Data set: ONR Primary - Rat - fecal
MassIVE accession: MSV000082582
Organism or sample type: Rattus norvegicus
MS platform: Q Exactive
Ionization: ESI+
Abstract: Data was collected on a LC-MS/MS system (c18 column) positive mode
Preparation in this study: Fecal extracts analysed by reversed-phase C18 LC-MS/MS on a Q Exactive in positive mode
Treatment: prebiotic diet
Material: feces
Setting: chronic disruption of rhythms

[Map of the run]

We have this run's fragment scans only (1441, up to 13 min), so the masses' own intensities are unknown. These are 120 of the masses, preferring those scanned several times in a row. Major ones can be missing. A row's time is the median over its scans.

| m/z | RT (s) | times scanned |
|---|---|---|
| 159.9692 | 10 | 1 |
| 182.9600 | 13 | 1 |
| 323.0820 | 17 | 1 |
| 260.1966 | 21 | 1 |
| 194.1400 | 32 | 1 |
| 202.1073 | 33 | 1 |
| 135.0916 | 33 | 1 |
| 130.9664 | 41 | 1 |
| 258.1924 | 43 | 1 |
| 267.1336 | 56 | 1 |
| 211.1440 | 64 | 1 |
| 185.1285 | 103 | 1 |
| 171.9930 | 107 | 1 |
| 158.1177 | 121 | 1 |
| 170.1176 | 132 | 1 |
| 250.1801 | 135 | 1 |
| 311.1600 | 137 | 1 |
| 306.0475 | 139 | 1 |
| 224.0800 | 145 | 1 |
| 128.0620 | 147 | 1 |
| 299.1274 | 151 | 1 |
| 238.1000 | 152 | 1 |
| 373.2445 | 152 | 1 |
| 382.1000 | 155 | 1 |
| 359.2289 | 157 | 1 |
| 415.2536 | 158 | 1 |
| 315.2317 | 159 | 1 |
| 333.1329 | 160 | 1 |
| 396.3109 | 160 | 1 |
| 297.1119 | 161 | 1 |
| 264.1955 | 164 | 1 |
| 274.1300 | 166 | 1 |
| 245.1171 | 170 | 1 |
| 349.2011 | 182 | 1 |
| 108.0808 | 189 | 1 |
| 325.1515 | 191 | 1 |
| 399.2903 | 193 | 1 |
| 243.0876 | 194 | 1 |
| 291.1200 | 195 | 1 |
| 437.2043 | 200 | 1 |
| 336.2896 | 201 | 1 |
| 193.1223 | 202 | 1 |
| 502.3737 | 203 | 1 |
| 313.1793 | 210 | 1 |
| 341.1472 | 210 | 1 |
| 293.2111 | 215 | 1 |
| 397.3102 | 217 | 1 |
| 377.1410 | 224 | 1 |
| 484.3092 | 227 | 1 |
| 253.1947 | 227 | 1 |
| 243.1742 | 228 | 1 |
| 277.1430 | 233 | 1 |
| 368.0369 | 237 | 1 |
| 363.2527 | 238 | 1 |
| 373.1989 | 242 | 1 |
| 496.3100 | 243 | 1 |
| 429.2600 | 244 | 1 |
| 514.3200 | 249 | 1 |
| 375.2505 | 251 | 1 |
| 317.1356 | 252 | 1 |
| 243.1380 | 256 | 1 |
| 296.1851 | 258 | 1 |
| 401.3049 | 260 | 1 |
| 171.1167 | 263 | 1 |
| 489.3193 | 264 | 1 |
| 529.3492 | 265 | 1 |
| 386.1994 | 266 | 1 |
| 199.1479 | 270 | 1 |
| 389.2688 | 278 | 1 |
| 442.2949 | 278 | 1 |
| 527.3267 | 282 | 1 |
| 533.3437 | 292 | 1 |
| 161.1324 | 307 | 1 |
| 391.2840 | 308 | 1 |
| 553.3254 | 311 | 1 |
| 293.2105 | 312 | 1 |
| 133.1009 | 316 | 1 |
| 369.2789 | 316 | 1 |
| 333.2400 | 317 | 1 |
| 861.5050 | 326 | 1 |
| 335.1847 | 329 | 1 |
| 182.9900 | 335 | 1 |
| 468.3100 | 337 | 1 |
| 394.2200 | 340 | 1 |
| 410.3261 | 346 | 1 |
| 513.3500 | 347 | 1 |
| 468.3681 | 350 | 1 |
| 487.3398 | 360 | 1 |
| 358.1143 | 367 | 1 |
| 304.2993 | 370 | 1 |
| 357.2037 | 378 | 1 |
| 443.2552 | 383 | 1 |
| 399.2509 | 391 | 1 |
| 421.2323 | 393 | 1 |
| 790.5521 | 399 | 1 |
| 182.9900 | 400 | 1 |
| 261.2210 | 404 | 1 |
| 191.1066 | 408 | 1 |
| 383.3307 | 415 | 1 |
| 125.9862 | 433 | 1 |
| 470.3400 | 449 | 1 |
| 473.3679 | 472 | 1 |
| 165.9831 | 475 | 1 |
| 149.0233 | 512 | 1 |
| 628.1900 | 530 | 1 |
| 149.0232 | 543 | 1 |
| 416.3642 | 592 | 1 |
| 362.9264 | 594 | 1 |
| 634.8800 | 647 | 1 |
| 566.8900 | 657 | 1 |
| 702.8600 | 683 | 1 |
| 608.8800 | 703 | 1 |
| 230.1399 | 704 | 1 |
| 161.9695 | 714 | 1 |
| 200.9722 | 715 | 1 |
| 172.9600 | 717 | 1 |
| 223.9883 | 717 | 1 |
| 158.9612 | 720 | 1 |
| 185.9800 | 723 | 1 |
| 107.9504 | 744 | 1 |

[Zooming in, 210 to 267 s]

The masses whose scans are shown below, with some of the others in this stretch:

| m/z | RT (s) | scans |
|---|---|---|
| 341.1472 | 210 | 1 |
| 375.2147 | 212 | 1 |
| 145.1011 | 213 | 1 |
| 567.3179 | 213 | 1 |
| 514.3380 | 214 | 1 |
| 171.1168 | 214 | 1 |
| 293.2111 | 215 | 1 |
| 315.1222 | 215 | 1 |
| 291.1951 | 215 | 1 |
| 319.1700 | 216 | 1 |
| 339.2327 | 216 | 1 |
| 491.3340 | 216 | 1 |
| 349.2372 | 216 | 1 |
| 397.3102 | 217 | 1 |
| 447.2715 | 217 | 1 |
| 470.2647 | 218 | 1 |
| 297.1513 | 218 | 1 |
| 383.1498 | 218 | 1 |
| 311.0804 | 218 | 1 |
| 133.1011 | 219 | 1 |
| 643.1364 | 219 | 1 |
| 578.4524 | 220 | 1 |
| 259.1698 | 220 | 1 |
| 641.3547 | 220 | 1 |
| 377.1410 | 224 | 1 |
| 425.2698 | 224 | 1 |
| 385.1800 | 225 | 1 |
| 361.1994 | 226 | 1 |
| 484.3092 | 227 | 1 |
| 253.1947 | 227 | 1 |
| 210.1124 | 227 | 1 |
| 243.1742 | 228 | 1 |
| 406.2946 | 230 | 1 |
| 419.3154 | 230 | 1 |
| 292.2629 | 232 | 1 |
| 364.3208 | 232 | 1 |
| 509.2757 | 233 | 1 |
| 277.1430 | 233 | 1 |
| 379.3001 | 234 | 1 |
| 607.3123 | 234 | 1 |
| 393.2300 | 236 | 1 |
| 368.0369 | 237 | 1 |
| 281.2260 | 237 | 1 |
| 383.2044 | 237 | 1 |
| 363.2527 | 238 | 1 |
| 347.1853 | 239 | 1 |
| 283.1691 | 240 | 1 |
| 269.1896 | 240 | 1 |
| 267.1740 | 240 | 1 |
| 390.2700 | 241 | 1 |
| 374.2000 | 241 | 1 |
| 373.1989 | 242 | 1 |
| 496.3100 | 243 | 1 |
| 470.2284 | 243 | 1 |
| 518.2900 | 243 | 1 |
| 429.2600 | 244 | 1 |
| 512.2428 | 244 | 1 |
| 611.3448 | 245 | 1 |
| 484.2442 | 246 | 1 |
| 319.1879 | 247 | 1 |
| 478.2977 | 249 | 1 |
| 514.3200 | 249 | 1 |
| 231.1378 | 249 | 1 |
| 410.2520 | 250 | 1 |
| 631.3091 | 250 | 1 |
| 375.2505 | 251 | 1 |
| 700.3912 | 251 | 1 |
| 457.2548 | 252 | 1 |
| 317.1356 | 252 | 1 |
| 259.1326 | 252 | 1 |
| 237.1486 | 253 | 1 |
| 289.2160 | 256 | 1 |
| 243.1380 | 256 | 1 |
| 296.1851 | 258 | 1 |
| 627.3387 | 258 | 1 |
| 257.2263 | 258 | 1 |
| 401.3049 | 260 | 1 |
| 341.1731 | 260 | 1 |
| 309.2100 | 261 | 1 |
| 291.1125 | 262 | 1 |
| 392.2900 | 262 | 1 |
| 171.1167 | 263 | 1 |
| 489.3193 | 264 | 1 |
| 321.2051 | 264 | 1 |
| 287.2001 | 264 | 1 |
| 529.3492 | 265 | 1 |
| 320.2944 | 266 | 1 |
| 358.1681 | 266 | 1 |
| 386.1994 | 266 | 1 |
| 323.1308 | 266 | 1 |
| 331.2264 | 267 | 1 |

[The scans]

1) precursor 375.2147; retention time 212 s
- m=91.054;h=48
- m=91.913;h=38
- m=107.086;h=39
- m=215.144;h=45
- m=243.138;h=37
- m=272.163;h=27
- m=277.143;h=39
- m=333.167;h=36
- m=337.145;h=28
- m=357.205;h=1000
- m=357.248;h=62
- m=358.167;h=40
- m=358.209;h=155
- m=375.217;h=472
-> [M+Na]+ of C20H32O5; a weak lead is Prostaglandin E2, CCCCCC(O)C=CC1C(O)CC(=O)C1CC=CCCCC(=O)O or something close to it.
Peaks: 375.217 = C20H32NaO5+ (precursor); 357.205 = C20H30NaO4+ loss of H2O; 215.144 = C15H19O+; 91.054 = C7H7+
Structure candidates for C20H32O5 [M+Na]+, most likely first: Prostaglandin E2, CCCCCC(O)C=CC1C(O)CC(=O)C1CC=CCCCC(=O)O, p=0.33; PGI2, CCCCCC(O)C=CC1C(O)CC2OC(=CCCCC(=O)O)CC21, p=0.27; Prostaglandin H2, CCCCCC(O)C=CC1C2CC(OO2)C1CC=CCCCC(=O)O, p=0.08; other, p=0.32

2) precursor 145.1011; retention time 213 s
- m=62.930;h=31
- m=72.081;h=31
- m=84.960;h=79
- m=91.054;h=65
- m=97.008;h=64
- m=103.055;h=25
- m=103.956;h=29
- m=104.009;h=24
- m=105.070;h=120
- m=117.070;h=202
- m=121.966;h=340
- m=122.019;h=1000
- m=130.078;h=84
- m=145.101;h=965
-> Ion formula C11H13+; adduct and structure open. A better scan would help confirm this.

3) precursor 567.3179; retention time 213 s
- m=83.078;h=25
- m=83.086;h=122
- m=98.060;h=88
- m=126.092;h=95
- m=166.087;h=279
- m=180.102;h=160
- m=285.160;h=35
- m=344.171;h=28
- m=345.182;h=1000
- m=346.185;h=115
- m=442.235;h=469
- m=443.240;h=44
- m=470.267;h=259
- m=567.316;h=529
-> By mass alone: 126.092 C7H12NO+, 98.060 C5H8NO+, 83.086 C6H11+. Tentative formulas, best first: C31H43N4O6+, score 0.09. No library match.

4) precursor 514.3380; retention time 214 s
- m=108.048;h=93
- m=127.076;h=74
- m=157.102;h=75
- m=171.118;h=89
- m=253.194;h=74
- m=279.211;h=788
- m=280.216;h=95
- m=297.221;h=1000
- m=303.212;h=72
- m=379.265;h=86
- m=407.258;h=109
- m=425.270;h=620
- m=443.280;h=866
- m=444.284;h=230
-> C27H48NO8+; most likely C27H44O8 as [M+NH4]+. No structure assigned.
Peaks: 443.280 = C27H39O5+; 425.270 = C27H37O4+; 379.265 = C26H35O2+; 279.211 = C21H27+; 171.118 = C13H15+; 157.102 = C12H13+; 127.076 = C7H11O2+

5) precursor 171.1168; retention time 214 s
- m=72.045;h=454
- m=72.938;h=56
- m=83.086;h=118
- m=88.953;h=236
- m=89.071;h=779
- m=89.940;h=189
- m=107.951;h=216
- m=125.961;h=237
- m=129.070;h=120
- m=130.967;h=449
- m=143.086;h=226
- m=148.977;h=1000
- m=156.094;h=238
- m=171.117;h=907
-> Ion formula C13H15+; adduct and structure open. Possibly formed in the source. Much of the strong signal is not assigned to this ion.

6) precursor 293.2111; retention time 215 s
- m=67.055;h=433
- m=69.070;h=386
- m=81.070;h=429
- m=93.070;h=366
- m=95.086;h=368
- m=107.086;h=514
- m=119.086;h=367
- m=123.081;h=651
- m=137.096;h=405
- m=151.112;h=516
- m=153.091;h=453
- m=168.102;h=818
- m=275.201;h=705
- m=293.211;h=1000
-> Ion formula C18H29O3+; adduct and structure open. Likely class: Fatty Acyls.
Peaks: 293.211 = C18H29O3+ (precursor); 275.201 = C18H27O2+ loss of H2O; 153.091 = C9H13O2+ loss of C9H16O; 151.112 = C10H15O+ loss of C8H14O2; 137.096 = C9H13O+ loss of C9H16O2; 123.081 = C8H11O+ loss of C10H18O2; 119.086 = C9H11+ loss of C9H18O3; 107.086 = C8H11+ loss of C10H18O3; 95.086 = C7H11+ loss of C11H18O3; 93.070 = C7H9+; 81.070 = C6H9+; 69.070 = C5H9+; 67.055 = C5H7+
Structure candidates, most likely first: 10-OPDA, CCC=CCC1C=CC(=O)C1CCCCCCCC(=O)O as [M+H]+, p=0.09; 8-(3-hydroxy-5-oxo-2-pent-2-enylcyclopentyl)octanoic acid, CCC=CCC1C(O)CC(=O)C1CCCCCCCC(=O)O as [M+H-H2O]+, p=0.04; other, p=0.87

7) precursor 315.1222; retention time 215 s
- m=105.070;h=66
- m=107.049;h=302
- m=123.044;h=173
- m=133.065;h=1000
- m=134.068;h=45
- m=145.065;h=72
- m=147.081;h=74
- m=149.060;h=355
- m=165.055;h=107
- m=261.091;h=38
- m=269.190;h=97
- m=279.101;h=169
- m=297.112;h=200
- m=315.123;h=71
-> C18H19O5+; most likely C18H18O5 as [M+H]+. No structure assigned. Likely class: Furanoid lignans.
Peaks: 315.123 = C18H19O5+ (precursor); 297.112 = C18H17O4+ loss of H2O; 279.101 = C18H15O3+ loss of 2 H2O; 165.055 = C9H9O3+ loss of C9H10O2; 149.060 = C9H9O2+ loss of C9H10O3; 147.081 = C10H11O+ loss of C8H8O4; 145.065 = C10H9O+ loss of C8H10O4; 133.065 = C9H9O+ loss of C9H10O4; 123.044 = C7H7O2+ loss of C11H12O3; 107.049 = C7H7O+; 105.070 = C8H9+
Structure candidates for C18H18O5 [M+H]+, most likely first: 5-Hydroxyenterolactone, O=C1OCC(Cc2cccc(O)c2)C1Cc1cc(O)cc(O)c1, p=0.26; 4'-Hydroxyenterolactone, O=C1OCC(Cc2ccc(O)c(O)c2)C1Cc1cccc(O)c1, p=0.10; 4-Hydroxyenterolactone, O=C1OCC(Cc2cccc(O)c2)C1Cc1ccc(O)c(O)c1, p=0.08; 6'-Hydroxyenterolactone, O=C1OCC(Cc2cc(O)ccc2O)C1Cc1cccc(O)c1, p=0.04; 6-Hydroxyenterolactone, O=C1OCC(Cc2cccc(O)c2)C1Cc1cc(O)ccc1O, p=0.04; other, p=0.48

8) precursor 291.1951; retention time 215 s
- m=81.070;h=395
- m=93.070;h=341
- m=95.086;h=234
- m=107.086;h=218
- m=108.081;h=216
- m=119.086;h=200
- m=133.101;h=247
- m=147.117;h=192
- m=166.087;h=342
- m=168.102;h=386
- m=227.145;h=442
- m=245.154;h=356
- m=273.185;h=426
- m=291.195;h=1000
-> Ion formula C18H27O3+; adduct and structure open.
Peaks: 291.195 = C18H27O3+ (precursor); 273.185 = C18H25O2+ loss of H2O; 245.154 = C16H21O2+ loss of C2H6O; 147.117 = C11H15+ loss of C7H12O3; 133.101 = C10H13+ loss of C8H14O3; 119.086 = C9H11+ loss of C9H16O3; 107.086 = C8H11+ loss of C10H16O3; 95.086 = C7H11+ loss of C11H16O3; 93.070 = C7H9+ loss of C11H18O3; 81.070 = C6H9+

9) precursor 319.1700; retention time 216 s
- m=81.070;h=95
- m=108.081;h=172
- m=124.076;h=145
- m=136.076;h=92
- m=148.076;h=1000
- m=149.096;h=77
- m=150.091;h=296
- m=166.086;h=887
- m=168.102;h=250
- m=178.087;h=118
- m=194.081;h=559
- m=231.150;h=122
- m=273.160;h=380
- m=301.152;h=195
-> By mass alone: 149.096 C10H13O+, 124.076 C7H10NO+, 108.081 C7H10N+, 81.070 C6H9+. No formula scored well. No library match.

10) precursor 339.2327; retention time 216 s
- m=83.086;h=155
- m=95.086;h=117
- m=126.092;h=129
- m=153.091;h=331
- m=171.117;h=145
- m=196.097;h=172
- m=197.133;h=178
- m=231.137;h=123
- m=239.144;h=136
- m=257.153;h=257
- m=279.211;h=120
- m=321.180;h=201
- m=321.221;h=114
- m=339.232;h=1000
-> Tentative composition C23H31O2+. A better scan would help confirm this.
Peaks: 339.232 = C23H31O2+ (precursor); 321.221 = C23H29O+ loss of H2O; 279.211 = C21H27+ loss of C2H4O2; 257.153 = C17H21O2+ loss of C6H10; 239.144 = C17H19O+ loss of C6H12O; 231.137 = C15H19O2+ loss of C8H12; 197.133 = C15H17+ loss of C8H14O2; 171.117 = C13H15+ loss of C10H16O2; 153.091 = C9H13O2+ loss of C14H18; 95.086 = C7H11+; 83.086 = C6H11+

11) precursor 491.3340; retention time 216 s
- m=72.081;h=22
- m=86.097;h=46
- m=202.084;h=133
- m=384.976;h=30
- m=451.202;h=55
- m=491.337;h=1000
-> By mass alone: 86.097 C5H12N+, 72.081 C4H10N+. No formula scored well. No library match.

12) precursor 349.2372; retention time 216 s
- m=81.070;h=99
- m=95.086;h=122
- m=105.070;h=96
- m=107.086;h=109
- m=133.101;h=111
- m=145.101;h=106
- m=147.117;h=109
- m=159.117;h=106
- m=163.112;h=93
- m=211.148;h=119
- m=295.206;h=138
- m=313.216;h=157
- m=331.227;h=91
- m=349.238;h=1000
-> [M+H]+ of C21H32O4; a weak lead is Alfadolone, CC12CC(=O)C3C(CCC4CC(O)CCC43C)C1CCC2C(=O)CO or something close to it.
Peaks: 349.238 = C21H33O4+ (precursor); 331.227 = C21H31O3+ loss of H2O; 313.216 = C21H29O2+ loss of 2 H2O; 295.206 = C21H27O+ loss of 3 H2O; 163.112 = C11H15O+ loss of C10H18O3; 159.117 = C12H15+ loss of C9H18O4; 147.117 = C11H15+; 145.101 = C11H13+; 133.101 = C10H13+; 107.086 = C8H11+; 105.070 = C8H9+; 95.086 = C7H11+; 81.070 = C6H9+
Structure candidates for C21H32O4 [M+H]+, most likely first: Alfadolone, CC12CC(=O)C3C(CCC4CC(O)CCC43C)C1CCC2C(=O)CO, p=0.46; CC(=O)C1(O)CCC2C3CCC4CC(O)CCC4(C)C3C(=O)CC21C, p=0.20; CC(=O)C1CCC2C3CCC4CC(O)C(O)CC4(C)C3C(=O)CC12C, p=0.07; other, p=0.27

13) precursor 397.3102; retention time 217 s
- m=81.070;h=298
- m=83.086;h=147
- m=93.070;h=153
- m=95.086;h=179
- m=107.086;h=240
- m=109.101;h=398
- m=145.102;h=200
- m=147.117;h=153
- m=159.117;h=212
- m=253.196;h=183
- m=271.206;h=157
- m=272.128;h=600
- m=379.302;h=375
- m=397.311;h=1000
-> Ion formula C27H41O2+; adduct and structure open. Likely class: Steroids and steroid derivatives.
Peaks: 397.311 = C27H41O2+ (precursor); 379.302 = C27H39O+ loss of H2O; 271.206 = C19H27O+ loss of C8H14O; 253.196 = C19H25+ loss of C8H16O2; 159.117 = C12H15+; 147.117 = C11H15+; 145.102 = C11H13+; 109.101 = C8H13+; 107.086 = C8H11+; 95.086 = C7H11+; 93.070 = C7H9+; 83.086 = C6H11+; 81.070 = C6H9+

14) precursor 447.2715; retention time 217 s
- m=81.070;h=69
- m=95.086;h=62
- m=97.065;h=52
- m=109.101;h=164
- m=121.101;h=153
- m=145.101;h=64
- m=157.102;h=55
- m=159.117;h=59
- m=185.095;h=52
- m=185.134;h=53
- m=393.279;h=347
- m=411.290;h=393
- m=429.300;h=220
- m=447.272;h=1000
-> Tentative composition C24H40NaO6+. A better scan would help confirm this.

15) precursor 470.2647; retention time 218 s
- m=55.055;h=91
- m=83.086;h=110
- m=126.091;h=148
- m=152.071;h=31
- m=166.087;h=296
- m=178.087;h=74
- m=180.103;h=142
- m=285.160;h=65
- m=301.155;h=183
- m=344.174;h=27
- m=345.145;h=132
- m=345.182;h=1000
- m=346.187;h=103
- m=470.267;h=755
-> Tentative composition C26H36N3O5+. Possibly formed in the source.
Peaks: 470.267 = C26H36N3O5+ (precursor); 345.182 = C19H25N2O4+ loss of C7H11NO; 345.145 = C18H21N2O5+ loss of C8H15N; 301.155 = C17H21N2O3+ loss of C9H15NO2; 285.160 = C17H21N2O2+ loss of C9H15NO3; 180.103 = C10H14NO2+; 178.087 = C10H12NO2+; 166.087 = C9H12NO2+; 126.091 = C7H12NO+; 83.086 = C6H11+; 55.055 = C4H7+

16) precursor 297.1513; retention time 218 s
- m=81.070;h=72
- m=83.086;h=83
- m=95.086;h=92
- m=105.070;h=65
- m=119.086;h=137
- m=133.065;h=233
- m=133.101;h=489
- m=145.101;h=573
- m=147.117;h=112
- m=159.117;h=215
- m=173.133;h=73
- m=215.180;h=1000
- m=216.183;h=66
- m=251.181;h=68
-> Tentative formulas, best first: C16H25O3S+, score 0.68. Under C16H25O3S+: assigned ions: 215.180 C16H23+, 173.133 C13H17+, 159.117 C12H15+, 147.117 C11H15+, 145.101 C11H13+, 133.101 C10H13+, 133.065 C9H9O+, 119.086 C9H11+, 105.070 C8H9+, 95.086 C7H11+, 83.086 C6H11+, 81.070 C6H9+. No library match.

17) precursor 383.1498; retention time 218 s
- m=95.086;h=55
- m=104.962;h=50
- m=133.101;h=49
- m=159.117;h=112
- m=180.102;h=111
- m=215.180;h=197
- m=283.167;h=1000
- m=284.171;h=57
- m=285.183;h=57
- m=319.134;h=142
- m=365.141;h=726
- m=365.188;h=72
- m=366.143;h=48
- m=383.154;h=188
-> Tentative composition C17H28NaO6S+.
Peaks: 383.154 = C17H28NaO6S+ (precursor); 365.141 = C17H26NaO5S+ loss of H2O; 319.134 = C16H24NaO3S+ loss of CH2O2 + H2O; 285.183 = C17H26NaO2+ loss of H2O4S; 215.180 = C16H23+; 159.117 = C12H15+; 133.101 = C10H13+; 104.962 = H2NaO3S+; 95.086 = C7H11+

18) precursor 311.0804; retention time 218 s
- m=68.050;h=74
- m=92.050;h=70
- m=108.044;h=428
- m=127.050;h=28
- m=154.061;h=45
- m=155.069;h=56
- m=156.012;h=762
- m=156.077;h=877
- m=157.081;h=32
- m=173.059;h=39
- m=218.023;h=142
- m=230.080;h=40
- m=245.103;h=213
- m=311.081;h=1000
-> C12H14N4O4S, seen as [M+H]+. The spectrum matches Sulfadimethoxine, COc1cc(NS(=O)(=O)c2ccc(N)cc2)nc(OC)n1 (MSI level 2). Alternative with the same formula: Sulfadoxine (COc1ncnc(NS(=O)(=O)c2ccc(N)cc2)c1OC). Class: Benzenoids > Benzene and substituted derivatives.
Peaks: 311.081 = C12H15N4O4S+ (precursor); 245.103 = C12H13N4O2+ loss of H2O2S; 218.023 = C6H8N3O4S+ loss of C6H7N; 156.077 = C6H10N3O2+ loss of C6H5NO2S; 156.012 = C6H6NO2S+ loss of C6H9N3O2; 154.061 = C6H8N3O2+ loss of C6H7NO2S; 127.050 = C5H7N2O2+ loss of C7H8N2O2S; 108.044 = C6H6NO+; 92.050 = C6H6N+

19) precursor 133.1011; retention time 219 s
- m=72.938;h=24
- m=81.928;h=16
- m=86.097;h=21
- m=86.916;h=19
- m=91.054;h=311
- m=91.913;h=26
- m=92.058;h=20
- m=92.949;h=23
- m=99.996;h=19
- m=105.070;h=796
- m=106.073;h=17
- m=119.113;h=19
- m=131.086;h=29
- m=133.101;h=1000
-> C10H13+; most likely C10H14O as [M+H-H2O]+. No structure assigned. A better scan would help confirm this.
Peaks: 133.101 = C10H13+ (precursor); 105.070 = C8H9+ loss of C2H4; 91.054 = C7H7+ loss of C3H6

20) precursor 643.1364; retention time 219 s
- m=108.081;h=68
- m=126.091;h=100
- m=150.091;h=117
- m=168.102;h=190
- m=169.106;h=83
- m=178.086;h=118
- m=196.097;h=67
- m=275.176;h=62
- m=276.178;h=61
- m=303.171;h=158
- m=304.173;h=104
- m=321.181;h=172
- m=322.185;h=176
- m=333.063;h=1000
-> Appears at about the same time as scan 18, and the two masses fit one molecule, C12H14N4O4S, as [M+H]+ there and [2M+Na]+ here. [2M+Na]+ of C12H14N4O4S, probably Sulfadimethoxine, COc1cc(NS(=O)(=O)c2ccc(N)cc2)nc(OC)n1. Likely class: Benzene and substituted derivatives. This ion alone may not settle the call.
Peaks: 150.091 = C9H12NO+; 126.091 = C7H12NO+; 108.081 = C7H10N+

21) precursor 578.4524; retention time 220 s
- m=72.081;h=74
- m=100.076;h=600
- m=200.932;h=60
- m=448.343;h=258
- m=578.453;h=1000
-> Tentative composition C33H60N3O5+.
Peaks: 578.453 = C33H60N3O5+ (precursor); 448.343 = C27H46NO4+ loss of C6H14N2O; 100.076 = C5H10NO+; 72.081 = C4H10N+
Structure candidates for C33H59N3O5 [M+H]+, most likely first: CC(=O)NCCCCNCCCNC(=O)CCC(C)C1CCC2C3C(O)C(O)C4CC(O)CCC4(C)C3CCC12C, p=0.42; N-acetyl-spermidine-CA, CC(=O)NCCCCNCCCNC(=O)CCC(C)C1CCC2C3C(O)CC4CC(O)CCC4(C)C3CC(O)C12C, p=0.14; COCCCOc1cc(CC(CC(N)C(O)CC(C(=O)NCC(C)(C)C(N)=O)C(C)C)C(C)C)ccc1C(C)(C)C, p=0.07; other, p=0.37

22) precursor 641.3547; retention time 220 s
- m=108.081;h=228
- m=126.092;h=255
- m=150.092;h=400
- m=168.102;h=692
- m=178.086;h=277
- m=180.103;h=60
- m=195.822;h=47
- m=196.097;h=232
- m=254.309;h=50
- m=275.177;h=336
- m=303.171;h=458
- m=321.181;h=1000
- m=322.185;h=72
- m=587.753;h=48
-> Tentative composition C34H49N4O8+. This ion alone may not settle the call.
Peaks: 321.181 = C17H25N2O4+; 303.171 = C17H23N2O3+; 275.177 = C16H23N2O2+; 196.097 = C10H14NO3+; 180.103 = C10H14NO2+; 178.086 = C10H12NO2+; 168.102 = C9H14NO2+; 150.092 = C9H12NO+; 126.092 = C7H12NO+; 108.081 = C7H10N+

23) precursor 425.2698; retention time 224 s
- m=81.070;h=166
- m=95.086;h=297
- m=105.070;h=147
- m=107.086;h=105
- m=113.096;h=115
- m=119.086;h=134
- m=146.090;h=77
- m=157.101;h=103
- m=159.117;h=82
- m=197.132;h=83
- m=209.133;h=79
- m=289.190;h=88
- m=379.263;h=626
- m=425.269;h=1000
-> Tentative composition C27H37O4+. A better scan would help confirm this.
Peaks: 425.269 = C27H37O4+ (precursor); 379.263 = C26H35O2+ loss of CH2O2; 209.133 = C16H17+; 197.132 = C15H17+; 159.117 = C12H15+; 157.101 = C12H13+; 119.086 = C9H11+; 113.096 = C7H13O+; 107.086 = C8H11+; 105.070 = C8H9+; 95.086 = C7H11+; 81.070 = C6H9+

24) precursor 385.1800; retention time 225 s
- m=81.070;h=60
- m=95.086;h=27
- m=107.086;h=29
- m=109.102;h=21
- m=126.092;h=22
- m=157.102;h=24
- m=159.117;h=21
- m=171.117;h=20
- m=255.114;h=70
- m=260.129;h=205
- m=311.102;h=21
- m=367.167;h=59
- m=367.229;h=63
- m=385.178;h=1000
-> By mass alone: 171.117 C13H15+, 159.117 C12H15+, 157.102 C12H13+, 126.092 C7H12NO+, 109.102 C8H13+, 107.086 C8H11+, 95.086 C7H11+, 81.070 C6H9+. No formula scored well. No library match.

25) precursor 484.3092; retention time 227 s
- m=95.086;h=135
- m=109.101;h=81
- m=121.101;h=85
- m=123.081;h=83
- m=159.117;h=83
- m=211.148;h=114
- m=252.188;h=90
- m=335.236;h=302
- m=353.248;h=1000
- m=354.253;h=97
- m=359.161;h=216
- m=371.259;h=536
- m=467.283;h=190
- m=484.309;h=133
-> Neutral losses: NH3 to 467.283. By mass alone: 159.117 C12H15+, 123.081 C8H11O+, 121.101 C9H13+, 109.101 C8H13+, 95.086 C7H11+. No formula scored well. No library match.

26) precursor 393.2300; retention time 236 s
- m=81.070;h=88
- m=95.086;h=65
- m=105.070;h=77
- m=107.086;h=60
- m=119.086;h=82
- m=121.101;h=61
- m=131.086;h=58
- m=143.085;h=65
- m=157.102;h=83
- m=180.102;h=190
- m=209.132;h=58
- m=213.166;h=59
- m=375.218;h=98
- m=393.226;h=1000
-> By mass alone: 157.102 C12H13+, 143.085 C11H11+, 131.086 C10H11+, 121.101 C9H13+, 119.086 C9H11+, 107.086 C8H11+, 105.070 C8H9+, 95.086 C7H11+, 81.070 C6H9+. Tentative formulas, best first: C23H29N4O2+, score 0.41. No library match.

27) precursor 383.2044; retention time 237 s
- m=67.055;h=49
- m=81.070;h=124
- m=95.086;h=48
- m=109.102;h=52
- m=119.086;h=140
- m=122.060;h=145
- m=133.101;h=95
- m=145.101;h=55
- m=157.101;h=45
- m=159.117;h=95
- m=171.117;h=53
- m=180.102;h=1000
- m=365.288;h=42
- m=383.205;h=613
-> By mass alone: 171.117 C13H15+, 159.117 C12H15+, 145.101 C11H13+, 133.101 C10H13+, 122.060 C7H8NO+, 119.086 C9H11+, 109.102 C8H13+, 81.070 C6H9+. No formula scored well. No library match.

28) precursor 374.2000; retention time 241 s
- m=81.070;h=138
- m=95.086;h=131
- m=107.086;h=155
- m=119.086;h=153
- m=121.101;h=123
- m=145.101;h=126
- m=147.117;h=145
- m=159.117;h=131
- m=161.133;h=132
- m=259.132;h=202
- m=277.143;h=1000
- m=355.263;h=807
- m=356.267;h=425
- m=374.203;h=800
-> C20H30NaO5+; most likely C20H30O5 as [M+Na]+. No structure assigned. What was isolated is the M+1 isotope of that ion.

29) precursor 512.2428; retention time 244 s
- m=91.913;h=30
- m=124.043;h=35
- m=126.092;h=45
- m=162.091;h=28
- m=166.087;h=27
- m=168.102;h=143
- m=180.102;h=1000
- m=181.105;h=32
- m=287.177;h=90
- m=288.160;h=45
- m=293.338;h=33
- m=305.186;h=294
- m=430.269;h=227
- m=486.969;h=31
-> Tentative formulas, best first: C24H38N3O7S+, score 0.23. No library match.

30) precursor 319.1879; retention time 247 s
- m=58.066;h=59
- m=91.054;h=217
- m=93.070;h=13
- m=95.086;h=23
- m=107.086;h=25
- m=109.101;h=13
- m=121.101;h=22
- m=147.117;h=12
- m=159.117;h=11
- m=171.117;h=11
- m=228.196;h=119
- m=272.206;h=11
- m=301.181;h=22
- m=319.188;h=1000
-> Tentative composition C17H28NaO4+.
Peaks: 319.188 = C17H28NaO4+ (precursor); 171.117 = C13H15+; 159.117 = C12H15+; 147.117 = C11H15+ loss of C6H13NaO4; 121.101 = C9H13+ loss of C8H15NaO4; 109.101 = C8H13+; 107.086 = C8H11+; 95.086 = C7H11+; 93.070 = C7H9+; 91.054 = C7H7+

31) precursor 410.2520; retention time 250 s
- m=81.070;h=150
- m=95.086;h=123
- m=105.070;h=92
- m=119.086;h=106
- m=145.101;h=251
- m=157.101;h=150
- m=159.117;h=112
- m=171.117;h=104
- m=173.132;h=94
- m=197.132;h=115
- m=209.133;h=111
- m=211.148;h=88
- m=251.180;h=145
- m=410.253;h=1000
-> By mass alone: 171.117 C13H15+, 159.117 C12H15+, 157.101 C12H13+, 145.101 C11H13+, 119.086 C9H11+, 105.070 C8H9+, 95.086 C7H11+, 81.070 C6H9+. Tentative formulas, best first: C22H36NO6+, score 0.33. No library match. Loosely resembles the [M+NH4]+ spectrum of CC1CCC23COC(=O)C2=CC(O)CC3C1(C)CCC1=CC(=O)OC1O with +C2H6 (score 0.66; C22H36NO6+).

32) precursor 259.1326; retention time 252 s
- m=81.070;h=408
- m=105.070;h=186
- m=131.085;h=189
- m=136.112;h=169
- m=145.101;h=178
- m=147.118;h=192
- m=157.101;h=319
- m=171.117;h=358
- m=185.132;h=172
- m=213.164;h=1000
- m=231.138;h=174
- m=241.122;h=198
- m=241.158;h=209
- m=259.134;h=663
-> Ion formula C16H19O3+; adduct and structure open.
Peaks: 259.134 = C16H19O3+ (precursor); 241.122 = C16H17O2+ loss of H2O; 231.138 = C15H19O2+ loss of CO; 185.132 = C14H17+ loss of C2H2O3; 171.117 = C13H15+ loss of C3H4O3; 157.101 = C12H13+ loss of C4H6O3; 147.118 = C11H15+ loss of C5H4O3; 145.101 = C11H13+ loss of C5H6O3; 131.085 = C10H11+ loss of C6H8O3; 105.070 = C8H9+ loss of C8H10O3; 81.070 = C6H9+ loss of C10H10O3
Structure candidates for C16H18O3 [M+H]+, most likely first: Pelubiprofen, CC(C(=O)O)c1ccc(C=C2CCCCC2=O)cc1, p=0.17; other, p=0.83

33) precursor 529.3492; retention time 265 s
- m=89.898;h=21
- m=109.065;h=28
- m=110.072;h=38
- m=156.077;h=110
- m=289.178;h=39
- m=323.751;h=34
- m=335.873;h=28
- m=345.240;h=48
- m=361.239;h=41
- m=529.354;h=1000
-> By mass alone: 156.077 C6H10N3O2+, 109.065 C7H9O+. No formula scored well. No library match.

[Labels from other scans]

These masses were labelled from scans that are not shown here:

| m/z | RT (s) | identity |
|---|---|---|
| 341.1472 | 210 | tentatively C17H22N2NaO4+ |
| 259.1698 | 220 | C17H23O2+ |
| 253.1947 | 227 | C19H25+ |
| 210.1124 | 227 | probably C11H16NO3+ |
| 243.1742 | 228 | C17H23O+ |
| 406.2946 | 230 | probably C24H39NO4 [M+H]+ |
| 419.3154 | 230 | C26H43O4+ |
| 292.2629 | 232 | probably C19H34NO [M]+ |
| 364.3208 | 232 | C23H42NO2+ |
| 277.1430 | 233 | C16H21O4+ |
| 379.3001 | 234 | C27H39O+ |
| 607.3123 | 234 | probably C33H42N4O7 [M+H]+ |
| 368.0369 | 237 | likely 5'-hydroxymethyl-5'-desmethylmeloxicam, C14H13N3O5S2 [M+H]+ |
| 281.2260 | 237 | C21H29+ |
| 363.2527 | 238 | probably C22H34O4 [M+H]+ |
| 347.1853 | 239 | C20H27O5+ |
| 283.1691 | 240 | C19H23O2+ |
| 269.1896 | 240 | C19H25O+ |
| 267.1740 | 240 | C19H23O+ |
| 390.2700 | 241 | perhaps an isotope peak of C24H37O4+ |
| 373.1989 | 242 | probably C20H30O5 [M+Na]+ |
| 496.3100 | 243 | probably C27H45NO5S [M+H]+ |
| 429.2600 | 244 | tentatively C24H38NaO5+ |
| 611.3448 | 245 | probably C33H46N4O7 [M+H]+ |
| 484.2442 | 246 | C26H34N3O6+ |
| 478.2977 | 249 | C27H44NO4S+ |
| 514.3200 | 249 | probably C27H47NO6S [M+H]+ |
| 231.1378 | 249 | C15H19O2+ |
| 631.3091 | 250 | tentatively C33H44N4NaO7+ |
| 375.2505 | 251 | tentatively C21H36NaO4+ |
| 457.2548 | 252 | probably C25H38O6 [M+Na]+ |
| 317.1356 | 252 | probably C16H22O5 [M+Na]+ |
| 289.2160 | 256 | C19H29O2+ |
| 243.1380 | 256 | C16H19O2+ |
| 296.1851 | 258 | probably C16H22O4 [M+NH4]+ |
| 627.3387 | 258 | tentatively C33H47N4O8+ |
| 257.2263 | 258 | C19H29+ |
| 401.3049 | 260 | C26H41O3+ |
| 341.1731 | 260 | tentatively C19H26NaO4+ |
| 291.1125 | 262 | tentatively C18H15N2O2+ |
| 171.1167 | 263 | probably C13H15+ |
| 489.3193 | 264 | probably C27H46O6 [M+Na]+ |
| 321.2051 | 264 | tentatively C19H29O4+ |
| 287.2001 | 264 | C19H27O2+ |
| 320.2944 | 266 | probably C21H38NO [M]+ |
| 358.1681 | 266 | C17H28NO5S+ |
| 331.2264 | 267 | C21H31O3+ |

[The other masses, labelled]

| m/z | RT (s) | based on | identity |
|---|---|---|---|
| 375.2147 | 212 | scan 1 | tentatively Prostaglandin E2 or an isomer, C20H32O5 [M+Na]+ |
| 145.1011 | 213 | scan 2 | probably C11H13+ |
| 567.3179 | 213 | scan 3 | unassigned |
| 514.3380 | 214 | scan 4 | probably C27H44O8 [M+NH4]+ |
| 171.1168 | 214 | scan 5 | probably C13H15+ (the spectrum may be mixed) |
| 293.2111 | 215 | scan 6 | C18H29O3+ |
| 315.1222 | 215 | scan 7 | probably C18H18O5 [M+H]+ |
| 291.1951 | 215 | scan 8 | C18H27O3+ |
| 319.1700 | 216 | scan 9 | unassigned |
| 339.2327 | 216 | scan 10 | tentatively C23H31O2+ |
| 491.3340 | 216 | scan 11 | unassigned |
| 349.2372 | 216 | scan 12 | tentatively Alfadolone or an isomer, C21H32O4 [M+H]+ |
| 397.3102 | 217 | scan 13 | C27H41O2+ |
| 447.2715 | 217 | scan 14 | tentatively C24H40NaO6+ |
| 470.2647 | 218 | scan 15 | tentatively C26H36N3O5+ |
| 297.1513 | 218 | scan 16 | unassigned |
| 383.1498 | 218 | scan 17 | tentatively C17H28NaO6S+ |
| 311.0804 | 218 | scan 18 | putatively Sulfadimethoxine or an isomer, C12H14N4O4S [M+H]+, often an added standard |
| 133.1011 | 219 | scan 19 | probably C10H14O [M+H-H2O]+ |
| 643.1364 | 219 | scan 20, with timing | probably [2M+Na]+ of the molecule that gives 311.0804 (putatively Sulfadimethoxine or an isomer), often an added standard |
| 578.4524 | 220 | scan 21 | tentatively C33H60N3O5+ |
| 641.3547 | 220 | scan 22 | tentatively C34H49N4O8+ |
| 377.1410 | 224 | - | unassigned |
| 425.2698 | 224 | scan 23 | tentatively C27H37O4+ |
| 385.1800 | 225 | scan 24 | unassigned |
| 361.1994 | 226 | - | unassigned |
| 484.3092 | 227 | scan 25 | unassigned |
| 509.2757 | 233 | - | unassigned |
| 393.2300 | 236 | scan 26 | unassigned |
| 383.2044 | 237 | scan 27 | unassigned |
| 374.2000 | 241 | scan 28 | perhaps an isotope peak of C20H30NaO5+ |
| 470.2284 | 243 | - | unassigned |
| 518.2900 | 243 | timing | probably [M+Na]+ of the molecule that gives 496.3100 (C27H45NO5S) |
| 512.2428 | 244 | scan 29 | unassigned |
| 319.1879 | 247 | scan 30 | tentatively C17H28NaO4+ |
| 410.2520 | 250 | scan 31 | unassigned |
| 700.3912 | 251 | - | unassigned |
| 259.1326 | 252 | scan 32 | C16H19O3+ |
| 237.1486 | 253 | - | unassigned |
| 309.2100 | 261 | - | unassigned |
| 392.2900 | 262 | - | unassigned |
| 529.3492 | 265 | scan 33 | unassigned |
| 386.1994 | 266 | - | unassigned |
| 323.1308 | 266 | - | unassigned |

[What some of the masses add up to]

- At 218 s, 2 masses probably come from one molecule, putatively Sulfadimethoxine or an isomer (C12H14N4O4S), often an added standard: 311.0804 [M+H]+ and 643.1364 [2M+Na]+.
- At 243 s, 2 masses probably come from one molecule, C27H45NO5S: 496.3100 [M+H]+ and 518.2900 [M+Na]+.